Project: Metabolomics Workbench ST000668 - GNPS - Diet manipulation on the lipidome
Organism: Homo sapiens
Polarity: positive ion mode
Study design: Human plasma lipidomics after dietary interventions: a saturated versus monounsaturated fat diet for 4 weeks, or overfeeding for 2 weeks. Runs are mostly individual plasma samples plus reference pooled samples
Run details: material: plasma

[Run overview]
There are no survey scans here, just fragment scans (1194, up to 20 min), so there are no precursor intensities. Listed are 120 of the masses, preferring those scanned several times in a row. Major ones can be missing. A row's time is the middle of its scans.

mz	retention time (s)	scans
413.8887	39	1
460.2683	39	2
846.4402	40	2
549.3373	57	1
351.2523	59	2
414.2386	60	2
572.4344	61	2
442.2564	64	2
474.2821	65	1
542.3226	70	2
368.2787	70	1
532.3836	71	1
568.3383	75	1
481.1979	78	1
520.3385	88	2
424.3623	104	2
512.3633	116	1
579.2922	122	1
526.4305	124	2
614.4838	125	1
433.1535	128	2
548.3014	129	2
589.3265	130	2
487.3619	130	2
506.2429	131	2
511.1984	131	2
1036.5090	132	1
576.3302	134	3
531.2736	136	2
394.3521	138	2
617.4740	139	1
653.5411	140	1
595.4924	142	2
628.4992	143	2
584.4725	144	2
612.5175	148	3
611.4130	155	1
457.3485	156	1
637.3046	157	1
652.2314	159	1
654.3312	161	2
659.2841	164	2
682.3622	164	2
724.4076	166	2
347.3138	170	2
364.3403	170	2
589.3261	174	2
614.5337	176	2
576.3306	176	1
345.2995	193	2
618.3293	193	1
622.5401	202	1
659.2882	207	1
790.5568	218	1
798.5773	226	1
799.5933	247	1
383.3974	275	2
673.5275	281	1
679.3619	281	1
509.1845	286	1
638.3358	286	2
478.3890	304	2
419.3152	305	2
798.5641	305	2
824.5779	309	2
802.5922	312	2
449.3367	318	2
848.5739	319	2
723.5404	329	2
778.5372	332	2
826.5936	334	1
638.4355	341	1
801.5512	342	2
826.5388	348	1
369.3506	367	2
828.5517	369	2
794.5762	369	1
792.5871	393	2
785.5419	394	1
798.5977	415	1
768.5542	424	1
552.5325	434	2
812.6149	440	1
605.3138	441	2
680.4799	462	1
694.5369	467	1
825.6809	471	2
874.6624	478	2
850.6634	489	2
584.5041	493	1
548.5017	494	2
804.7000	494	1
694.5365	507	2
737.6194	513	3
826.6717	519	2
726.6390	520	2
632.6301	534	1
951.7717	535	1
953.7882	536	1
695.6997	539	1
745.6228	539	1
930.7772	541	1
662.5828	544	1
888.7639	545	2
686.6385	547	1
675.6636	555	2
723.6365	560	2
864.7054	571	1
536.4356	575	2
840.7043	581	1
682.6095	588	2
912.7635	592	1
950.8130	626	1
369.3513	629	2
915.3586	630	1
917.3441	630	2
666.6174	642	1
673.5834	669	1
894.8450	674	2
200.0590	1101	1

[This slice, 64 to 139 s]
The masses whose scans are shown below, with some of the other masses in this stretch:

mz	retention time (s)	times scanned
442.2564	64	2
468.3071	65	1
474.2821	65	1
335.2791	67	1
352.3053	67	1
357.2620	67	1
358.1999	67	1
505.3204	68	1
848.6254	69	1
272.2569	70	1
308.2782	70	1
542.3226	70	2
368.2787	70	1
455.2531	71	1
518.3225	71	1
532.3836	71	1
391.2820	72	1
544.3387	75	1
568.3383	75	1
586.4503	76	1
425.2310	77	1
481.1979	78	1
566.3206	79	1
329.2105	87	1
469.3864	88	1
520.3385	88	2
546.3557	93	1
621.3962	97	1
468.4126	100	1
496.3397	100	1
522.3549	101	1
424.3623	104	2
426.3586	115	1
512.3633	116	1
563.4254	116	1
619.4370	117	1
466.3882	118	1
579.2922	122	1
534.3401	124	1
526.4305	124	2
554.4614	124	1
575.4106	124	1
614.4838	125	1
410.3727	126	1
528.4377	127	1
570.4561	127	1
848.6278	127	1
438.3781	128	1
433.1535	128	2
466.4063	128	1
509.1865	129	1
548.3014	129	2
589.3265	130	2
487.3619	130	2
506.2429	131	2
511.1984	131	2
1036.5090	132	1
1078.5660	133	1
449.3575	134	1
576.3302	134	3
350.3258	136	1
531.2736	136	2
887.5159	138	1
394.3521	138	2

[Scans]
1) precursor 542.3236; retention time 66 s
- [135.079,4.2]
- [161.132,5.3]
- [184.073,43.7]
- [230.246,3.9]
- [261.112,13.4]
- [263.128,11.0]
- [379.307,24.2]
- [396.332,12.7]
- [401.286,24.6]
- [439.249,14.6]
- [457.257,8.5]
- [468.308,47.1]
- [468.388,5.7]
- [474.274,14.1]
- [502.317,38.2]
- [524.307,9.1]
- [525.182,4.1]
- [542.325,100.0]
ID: [M+H]+ of LPC 20:5, C28H48NO7P (rule-based lipid annotation).
Peak assignments:
135.079: C9H11O+
161.132: C12H17+
184.073: C5H15NO4P+
230.246: C14H32NO+
261.112: C15H17O4+
263.128: C15H19O4+
439.249: C23H38NO5P+•
457.257: C23H40NO6P+•
474.274: C27H41NO4P+
542.325: C28H49NO7P+ precursor

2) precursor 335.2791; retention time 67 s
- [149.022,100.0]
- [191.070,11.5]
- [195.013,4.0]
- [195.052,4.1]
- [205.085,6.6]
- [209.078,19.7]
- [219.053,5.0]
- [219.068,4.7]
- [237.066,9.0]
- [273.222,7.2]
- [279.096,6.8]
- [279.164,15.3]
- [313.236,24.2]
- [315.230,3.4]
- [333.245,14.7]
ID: Best ion formula, uncertain: C18H39O5+. Another ion of the same compound would help confirm this.

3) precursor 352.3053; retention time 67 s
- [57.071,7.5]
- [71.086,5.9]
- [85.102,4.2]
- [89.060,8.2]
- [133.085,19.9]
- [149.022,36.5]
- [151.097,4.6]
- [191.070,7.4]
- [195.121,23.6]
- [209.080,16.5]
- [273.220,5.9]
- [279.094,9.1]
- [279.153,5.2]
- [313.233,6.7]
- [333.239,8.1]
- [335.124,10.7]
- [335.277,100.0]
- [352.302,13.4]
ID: Ion C18H42NO5+, likely [M+NH4]+ of C18H38O5; structure open. (p = 0.74). Likely class: Organooxygen compounds.
Peak assignments:
71.086: C5H11+
85.102: C6H13+
335.277: C18H39O5+ (loss of NH3)
352.302: C18H42NO5+ precursor
Structure candidates for C18H38O5 [M+NH4]+, most likely first:
2-[2-[2-(2-decoxyethoxy)ethoxy]ethoxy]ethanol, CCCCCCCCCCOCCOCCOCCOCCO 0.39
2-[2-[2-[2-(2-methylnonoxy)ethoxy]ethoxy]ethoxy]ethanol, CCCCCCCC(C)COCCOCCOCCOCCO 0.04
2-[2-[2-(2-decan-4-yloxyethoxy)ethoxy]ethoxy]ethanol, CCCCCCC(CCC)OCCOCCOCCOCCO 0.04
2-[2-[2-[2-(3-methylnonoxy)ethoxy]ethoxy]ethoxy]ethanol, CCCCCCC(C)CCOCCOCCOCCOCCO 0.03
not listed 0.50

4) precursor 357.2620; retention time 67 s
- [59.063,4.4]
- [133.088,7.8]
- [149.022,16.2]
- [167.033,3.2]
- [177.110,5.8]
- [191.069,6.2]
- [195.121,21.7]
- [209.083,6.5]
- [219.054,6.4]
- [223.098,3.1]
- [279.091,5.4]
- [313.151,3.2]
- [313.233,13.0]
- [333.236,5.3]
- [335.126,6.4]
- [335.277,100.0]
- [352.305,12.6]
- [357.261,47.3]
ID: Comes out with scan 3, and the two masses fit one molecule, C18H38O5, as [M+NH4]+ there and [M+Na]+ here. So this ion is probably C18H38NaO5+.

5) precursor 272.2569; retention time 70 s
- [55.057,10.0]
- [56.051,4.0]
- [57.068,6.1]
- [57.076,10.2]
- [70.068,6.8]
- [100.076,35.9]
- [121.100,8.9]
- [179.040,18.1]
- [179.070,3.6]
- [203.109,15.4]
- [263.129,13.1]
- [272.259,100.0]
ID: The ion is C16H34NO2+. Possibly formed in the source.

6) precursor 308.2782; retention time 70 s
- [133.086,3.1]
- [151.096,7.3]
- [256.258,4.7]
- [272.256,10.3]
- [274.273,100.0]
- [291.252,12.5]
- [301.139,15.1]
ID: Best ion formula, uncertain: C16H38NO4+. The call may need more than this one scan.

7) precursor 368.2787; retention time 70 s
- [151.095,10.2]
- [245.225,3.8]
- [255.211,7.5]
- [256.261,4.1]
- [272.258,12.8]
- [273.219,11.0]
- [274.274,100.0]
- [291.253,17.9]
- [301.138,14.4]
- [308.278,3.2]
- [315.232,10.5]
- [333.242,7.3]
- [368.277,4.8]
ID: The ion is C21H38NO4+.

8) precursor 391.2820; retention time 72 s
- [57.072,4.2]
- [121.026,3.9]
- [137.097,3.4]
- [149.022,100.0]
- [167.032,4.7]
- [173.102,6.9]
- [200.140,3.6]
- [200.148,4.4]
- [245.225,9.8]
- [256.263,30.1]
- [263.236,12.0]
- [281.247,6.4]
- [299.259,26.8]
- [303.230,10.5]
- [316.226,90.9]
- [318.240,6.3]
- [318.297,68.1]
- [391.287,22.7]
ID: Tentatively Dioctyl Phthalate, CCCCCCCCOC(=O)c1ccccc1C(=O)OCCCCCCCC or a related isomer (C24H38O4, [M+H]+).

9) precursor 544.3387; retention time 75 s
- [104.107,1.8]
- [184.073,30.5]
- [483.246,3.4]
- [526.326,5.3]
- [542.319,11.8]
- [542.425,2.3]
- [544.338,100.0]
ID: [M+H]+ of LPC 20:4, C28H50NO7P (rule-based lipid annotation).
Peak assignments:
104.107: C5H14NO+
184.073: C5H15NO4P+
526.326: C28H49NO6P+ (loss of H2O)
544.338: C28H51NO7P+ precursor

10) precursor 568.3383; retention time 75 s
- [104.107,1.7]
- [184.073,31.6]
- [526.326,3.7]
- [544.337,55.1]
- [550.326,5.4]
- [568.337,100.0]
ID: Fragments are those of a lysophosphatidylcholine. Mass fits LPC 22:6, C30H50NO7P, as [M+H]+.
Peak assignments:
184.073: C5H15NO4P+
526.326: C28H49NO6P+ (loss of C2H2O)
550.326: C30H49NO6P+ (loss of H2O)
568.337: C30H51NO7P+ precursor

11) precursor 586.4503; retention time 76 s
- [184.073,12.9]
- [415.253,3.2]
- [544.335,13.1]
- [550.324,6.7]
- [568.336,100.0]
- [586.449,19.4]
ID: Ion C29H64NO10+, likely [M+NH4]+ of C29H60O10; structure open. Much of the strong signal is not assigned to this ion.

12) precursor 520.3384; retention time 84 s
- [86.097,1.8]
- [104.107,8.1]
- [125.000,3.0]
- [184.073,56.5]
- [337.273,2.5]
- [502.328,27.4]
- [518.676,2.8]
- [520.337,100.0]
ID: LPC 18:2, C26H50NO7P, [M+H]+; lysophosphatidylcholine by its class-specific fragments.
Peak assignments:
104.107: C5H14NO+
125.000: C2H6O4P+
184.073: C5H15NO4P+
337.273: C21H37O3+ (loss of C5H14NO4P)
502.328: C26H49NO6P+ (loss of H2O)
520.337: C26H51NO7P+ precursor

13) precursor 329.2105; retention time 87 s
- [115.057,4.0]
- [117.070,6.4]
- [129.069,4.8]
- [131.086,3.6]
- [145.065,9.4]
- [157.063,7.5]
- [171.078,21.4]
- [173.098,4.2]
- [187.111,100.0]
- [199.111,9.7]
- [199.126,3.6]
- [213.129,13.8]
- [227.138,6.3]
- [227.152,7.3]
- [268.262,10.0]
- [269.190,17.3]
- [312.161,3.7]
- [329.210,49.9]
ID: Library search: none. No confident formula. Precursor loses C2H4O2 to 269.190. Low-mass fragments fit 117.070 C9H9+.

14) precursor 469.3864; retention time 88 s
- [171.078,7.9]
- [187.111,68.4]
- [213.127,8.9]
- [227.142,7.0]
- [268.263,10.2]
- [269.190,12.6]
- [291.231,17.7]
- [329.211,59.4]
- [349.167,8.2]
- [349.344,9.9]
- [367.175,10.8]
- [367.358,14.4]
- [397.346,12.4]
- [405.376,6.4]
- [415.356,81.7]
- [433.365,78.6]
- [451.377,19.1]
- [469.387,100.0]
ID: Best ion formula, uncertain: C28H53O5+. (p = 0.54).
Peak assignments:
187.111: C13H15O+
213.127: C15H17O+
227.142: C16H19O+
349.344: C24H45O+ (loss of C4H8O4)
367.358: C24H47O2+ (loss of C4H6O3)
397.346: C28H45O+
415.356: C28H47O2+ (loss of 3 H2O)
433.365: C28H49O3+ (loss of 2 H2O)
451.377: C28H51O4+ (loss of H2O)
469.387: C28H53O5+ precursor

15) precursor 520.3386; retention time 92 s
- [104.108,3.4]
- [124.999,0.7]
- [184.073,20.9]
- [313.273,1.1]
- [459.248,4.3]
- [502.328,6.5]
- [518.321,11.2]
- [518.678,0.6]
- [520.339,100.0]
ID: Fragments are those of a lysophosphatidylcholine. Mass fits LPC 18:2, C26H50NO7P, as [M+H]+.
Peak assignments:
104.108: C5H14NO+
184.073: C5H15NO4P+
313.273: C19H37O3+
502.328: C26H49NO6P+ (loss of H2O)
520.339: C26H51NO7P+ precursor

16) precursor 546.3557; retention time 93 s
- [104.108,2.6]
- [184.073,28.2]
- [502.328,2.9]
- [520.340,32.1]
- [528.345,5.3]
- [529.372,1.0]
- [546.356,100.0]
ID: LPC 20:3, C28H52NO7P, [M+H]+; lysophosphatidylcholine by its class-specific fragments.
Peak assignments:
104.108: C5H14NO+
184.073: C5H15NO4P+
502.328: C26H49NO6P+ (loss of C2H4O)
520.340: C26H51NO7P+ (loss of C2H2)
528.345: C28H51NO6P+ (loss of H2O)
546.356: C28H53NO7P+ precursor

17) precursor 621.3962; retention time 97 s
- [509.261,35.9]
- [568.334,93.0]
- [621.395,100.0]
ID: The ion is C30H62KO10+. Another ion of the same compound would help confirm this.

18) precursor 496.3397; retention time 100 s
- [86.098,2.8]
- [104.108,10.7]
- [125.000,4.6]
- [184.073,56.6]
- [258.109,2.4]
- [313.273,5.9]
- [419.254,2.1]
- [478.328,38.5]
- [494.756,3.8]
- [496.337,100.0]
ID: Level 3: LPC 16:0 | C24H50NO7P | [M+H]+.
Peak assignments:
104.108: C5H14NO+
125.000: C2H6O4P+
184.073: C5H15NO4P+
258.109: C8H21NO6P+
313.273: C19H37O3+ (loss of C5H14NO4P)
478.328: C24H49NO6P+ (loss of H2O)
496.337: C24H51NO7P+ precursor

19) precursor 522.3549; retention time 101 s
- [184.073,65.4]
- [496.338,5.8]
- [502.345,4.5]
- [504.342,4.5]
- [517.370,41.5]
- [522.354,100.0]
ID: The ion is C26H53NO7P+. (p = 1.00). Likely class: Glycerophospholipids.
Peak assignments:
184.073: C5H15NO4P+
496.338: C24H51NO7P+ (loss of C2H2)
504.342: C26H51NO6P+ (loss of H2O)
522.354: C26H53NO7P+ precursor

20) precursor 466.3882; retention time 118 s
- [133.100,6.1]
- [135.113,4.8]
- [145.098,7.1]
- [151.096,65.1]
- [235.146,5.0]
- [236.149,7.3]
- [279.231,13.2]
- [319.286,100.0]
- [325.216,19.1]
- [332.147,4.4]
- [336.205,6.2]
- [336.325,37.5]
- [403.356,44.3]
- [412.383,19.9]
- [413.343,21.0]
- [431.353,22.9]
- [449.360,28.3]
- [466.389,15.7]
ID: Best ion formula, uncertain: C28H52NO4+. (p = 0.67).
Peak assignments:
133.100: C10H13+
151.096: C6H15O4+
279.231: C18H31O2+ (loss of C10H21NO2)
336.325: C22H42NO+ (loss of C6H10O3)
403.356: C27H47O2+ (loss of CH5NO2)
413.343: C28H45O2+ (loss of 2 H2O + NH3)
431.353: C28H47O3+ (loss of H2O + NH3)
449.360: C28H49O4+ (loss of NH3)
466.389: C28H52NO4+ precursor

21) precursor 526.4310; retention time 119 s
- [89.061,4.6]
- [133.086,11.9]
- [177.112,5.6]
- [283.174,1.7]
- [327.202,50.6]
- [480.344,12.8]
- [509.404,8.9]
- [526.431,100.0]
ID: Ion C27H60NO8+, likely [M+NH4]+ of C27H56O8; structure open. (p = 0.90). Likely class: Organooxygen compounds.
Peak assignments:
327.202: C14H31O8+ (loss of C13H29N)
509.404: C27H57O8+ (loss of NH3)
526.431: C27H60NO8+ precursor

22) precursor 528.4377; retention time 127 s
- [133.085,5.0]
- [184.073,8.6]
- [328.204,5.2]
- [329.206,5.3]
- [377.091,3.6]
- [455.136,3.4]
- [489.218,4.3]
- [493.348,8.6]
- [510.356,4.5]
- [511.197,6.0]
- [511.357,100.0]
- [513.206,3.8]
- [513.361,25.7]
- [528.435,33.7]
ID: Best ion formula, uncertain: C27H60NO8+. What was isolated is the M+2 isotope of that ion.

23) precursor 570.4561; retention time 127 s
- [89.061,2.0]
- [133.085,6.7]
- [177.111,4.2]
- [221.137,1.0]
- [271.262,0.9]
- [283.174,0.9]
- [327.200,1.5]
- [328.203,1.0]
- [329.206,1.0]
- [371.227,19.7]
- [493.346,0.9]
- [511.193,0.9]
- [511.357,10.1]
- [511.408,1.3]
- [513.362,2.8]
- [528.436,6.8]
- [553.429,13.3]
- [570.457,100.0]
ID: Ion C29H64NO9+, likely [M+NH4]+ of C29H60O9; structure open. (p = 0.90).
Peak assignments:
89.061: C4H9O2+
133.085: C6H13O3+
177.111: C8H17O4+
221.137: C10H21O5+
271.262: C17H35O2+
283.174: C12H27O7+
327.200: C14H31O8+
371.227: C16H35O9+ (loss of C13H29N)
553.429: C29H61O9+ (loss of NH3)
570.457: C29H64NO9+ precursor
Structure candidates for C29H60O9 [M+NH4]+, most likely first:
CCCCCCCCCCCC(C)OCCOCCOCCOCCOCCOCCOCCOCCO 0.23
CCCCCCCCCCCCCOCCOCCOCCOCCOCCOCCOCCOCCO 0.06
CCCCCCC(CCCCCC)OCCOCCOCCOCCOCCOCCOCCOCCO (in silico) 0.03
not listed 0.68

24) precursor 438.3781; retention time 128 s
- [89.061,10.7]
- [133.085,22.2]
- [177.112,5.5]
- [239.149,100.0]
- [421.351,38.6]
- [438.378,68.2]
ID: Ion C23H52NO6+, likely [M+NH4]+ of C23H48O6; structure open. (p = 0.98). Likely class: Organooxygen compounds.
Peak assignments:
239.149: C10H23O6+ (loss of C13H29N)
421.351: C23H49O6+ (loss of NH3)
438.378: C23H52NO6+ precursor
Structure candidates for C23H48O6 [M+NH4]+, most likely first:
2-[2-[2-[2-(2-tridecoxyethoxy)ethoxy]ethoxy]ethoxy]ethanol, CCCCCCCCCCCCCOCCOCCOCCOCCOCCO 0.20
CCCCCCCCCCCC(C)OCCOCCOCCOCCOCCO (in silico) 0.08
CC(C)CC(C)CCCC(C)CCOCCOCCOCCOCCOCCO 0.03
not listed 0.69

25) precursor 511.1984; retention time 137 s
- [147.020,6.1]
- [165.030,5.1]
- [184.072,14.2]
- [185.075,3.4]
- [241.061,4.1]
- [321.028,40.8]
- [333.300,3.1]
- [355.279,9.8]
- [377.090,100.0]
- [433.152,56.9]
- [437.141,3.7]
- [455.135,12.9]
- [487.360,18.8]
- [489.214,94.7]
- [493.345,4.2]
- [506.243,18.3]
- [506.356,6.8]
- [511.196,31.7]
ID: Ion C23H38NaO7P2+, likely [M+Na]+ of C23H38O7P2; structure open. Another ion of the same compound would help confirm this. (p = 0.76).
Peak assignments:
455.135: C19H30NaO7P2+ (loss of C4H8)
511.196: C23H38NaO7P2+ precursor

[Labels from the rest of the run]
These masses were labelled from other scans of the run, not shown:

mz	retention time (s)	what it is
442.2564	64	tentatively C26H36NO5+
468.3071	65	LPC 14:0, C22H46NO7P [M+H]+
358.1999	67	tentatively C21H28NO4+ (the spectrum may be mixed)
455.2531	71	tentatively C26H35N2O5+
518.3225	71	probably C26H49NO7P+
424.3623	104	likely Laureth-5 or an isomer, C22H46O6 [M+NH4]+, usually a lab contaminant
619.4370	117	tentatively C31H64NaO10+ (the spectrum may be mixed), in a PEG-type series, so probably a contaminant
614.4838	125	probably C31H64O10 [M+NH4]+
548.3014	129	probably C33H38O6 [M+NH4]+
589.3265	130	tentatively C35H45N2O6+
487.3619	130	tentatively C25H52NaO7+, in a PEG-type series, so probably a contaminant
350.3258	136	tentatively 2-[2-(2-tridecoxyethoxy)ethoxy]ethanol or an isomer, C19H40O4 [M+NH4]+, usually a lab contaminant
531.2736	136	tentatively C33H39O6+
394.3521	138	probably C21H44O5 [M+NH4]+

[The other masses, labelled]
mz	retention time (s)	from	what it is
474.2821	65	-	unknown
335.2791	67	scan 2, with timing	probably [M+H]+ of the molecule that gives 352.3053 (C18H38O5)
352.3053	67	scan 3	probably C18H38O5 [M+NH4]+
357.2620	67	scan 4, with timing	probably [M+Na]+ of the molecule that gives 352.3053 (C18H38O5)
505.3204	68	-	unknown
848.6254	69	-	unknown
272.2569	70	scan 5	probably C16H34NO2+
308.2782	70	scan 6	tentatively C16H38NO4+
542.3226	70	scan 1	LPC 20:5, C28H48NO7P [M+H]+
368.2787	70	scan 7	probably C21H38NO4+
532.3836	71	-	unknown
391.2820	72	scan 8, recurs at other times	tentatively Dioctyl Phthalate or an isomer, C24H38O4 [M+H]+, usually a lab contaminant (perhaps background, or a peak's tail)
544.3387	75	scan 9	LPC 20:4, C28H50NO7P [M+H]+
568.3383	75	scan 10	LPC 22:6, C30H50NO7P [M+H]+
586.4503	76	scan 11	probably C29H60O10 [M+NH4]+ (the spectrum may be mixed)
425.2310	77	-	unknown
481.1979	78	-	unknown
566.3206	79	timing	probably [M+Na]+ of the molecule that gives 544.3387 (LPC 20:4)
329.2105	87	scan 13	unknown
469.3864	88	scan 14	tentatively C28H53O5+
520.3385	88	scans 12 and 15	LPC 18:2, C26H50NO7P [M+H]+
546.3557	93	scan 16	LPC 20:3, C28H52NO7P [M+H]+
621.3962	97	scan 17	probably C30H62KO10+
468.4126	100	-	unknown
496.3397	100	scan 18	LPC 16:0, C24H50NO7P [M+H]+
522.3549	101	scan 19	C26H53NO7P+
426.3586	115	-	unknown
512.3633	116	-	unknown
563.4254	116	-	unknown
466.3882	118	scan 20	tentatively C28H52NO4+
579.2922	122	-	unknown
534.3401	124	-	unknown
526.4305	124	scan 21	probably C27H56O8 [M+NH4]+
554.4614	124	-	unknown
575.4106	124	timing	probably [M+Na]+ of the molecule that gives 570.4561 (C29H60O9)
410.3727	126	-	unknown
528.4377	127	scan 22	perhaps an isotope peak of C27H60NO8+
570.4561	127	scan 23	probably C29H60O9 [M+NH4]+
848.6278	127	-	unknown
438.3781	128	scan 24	probably C23H48O6 [M+NH4]+
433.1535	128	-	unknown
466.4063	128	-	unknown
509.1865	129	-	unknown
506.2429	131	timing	probably [M+NH4]+ of the molecule that gives 511.1984 (C23H38O7P2)
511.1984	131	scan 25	probably C23H38O7P2 [M+Na]+
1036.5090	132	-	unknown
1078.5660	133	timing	probably [2M+NH4]+ of the molecule that gives 548.3014 (C33H38O6)
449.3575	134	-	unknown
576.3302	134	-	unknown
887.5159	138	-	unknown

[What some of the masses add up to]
- At 67 s, 3 masses probably come from one molecule, C18H38O5: 352.3053 [M+NH4]+, 335.2791 [M+H]+ and 357.2620 [M+Na]+.
- At 75 s, 2 masses probably come from one molecule, LPC 20:4 (C28H50NO7P): 544.3387 [M+H]+ and 566.3206 [M+Na]+.
- At 127 s, 2 masses probably come from one molecule, C29H60O9: 570.4561 [M+NH4]+ and 575.4106 [M+Na]+.
- At 129 s, 2 masses probably come from one molecule, C33H38O6: 548.3014 [M+NH4]+ and 1078.5660 [2M+NH4]+.
- At 131 s, 2 masses probably come from one molecule, C23H38O7P2: 511.1984 [M+Na]+ and 506.2429 [M+NH4]+.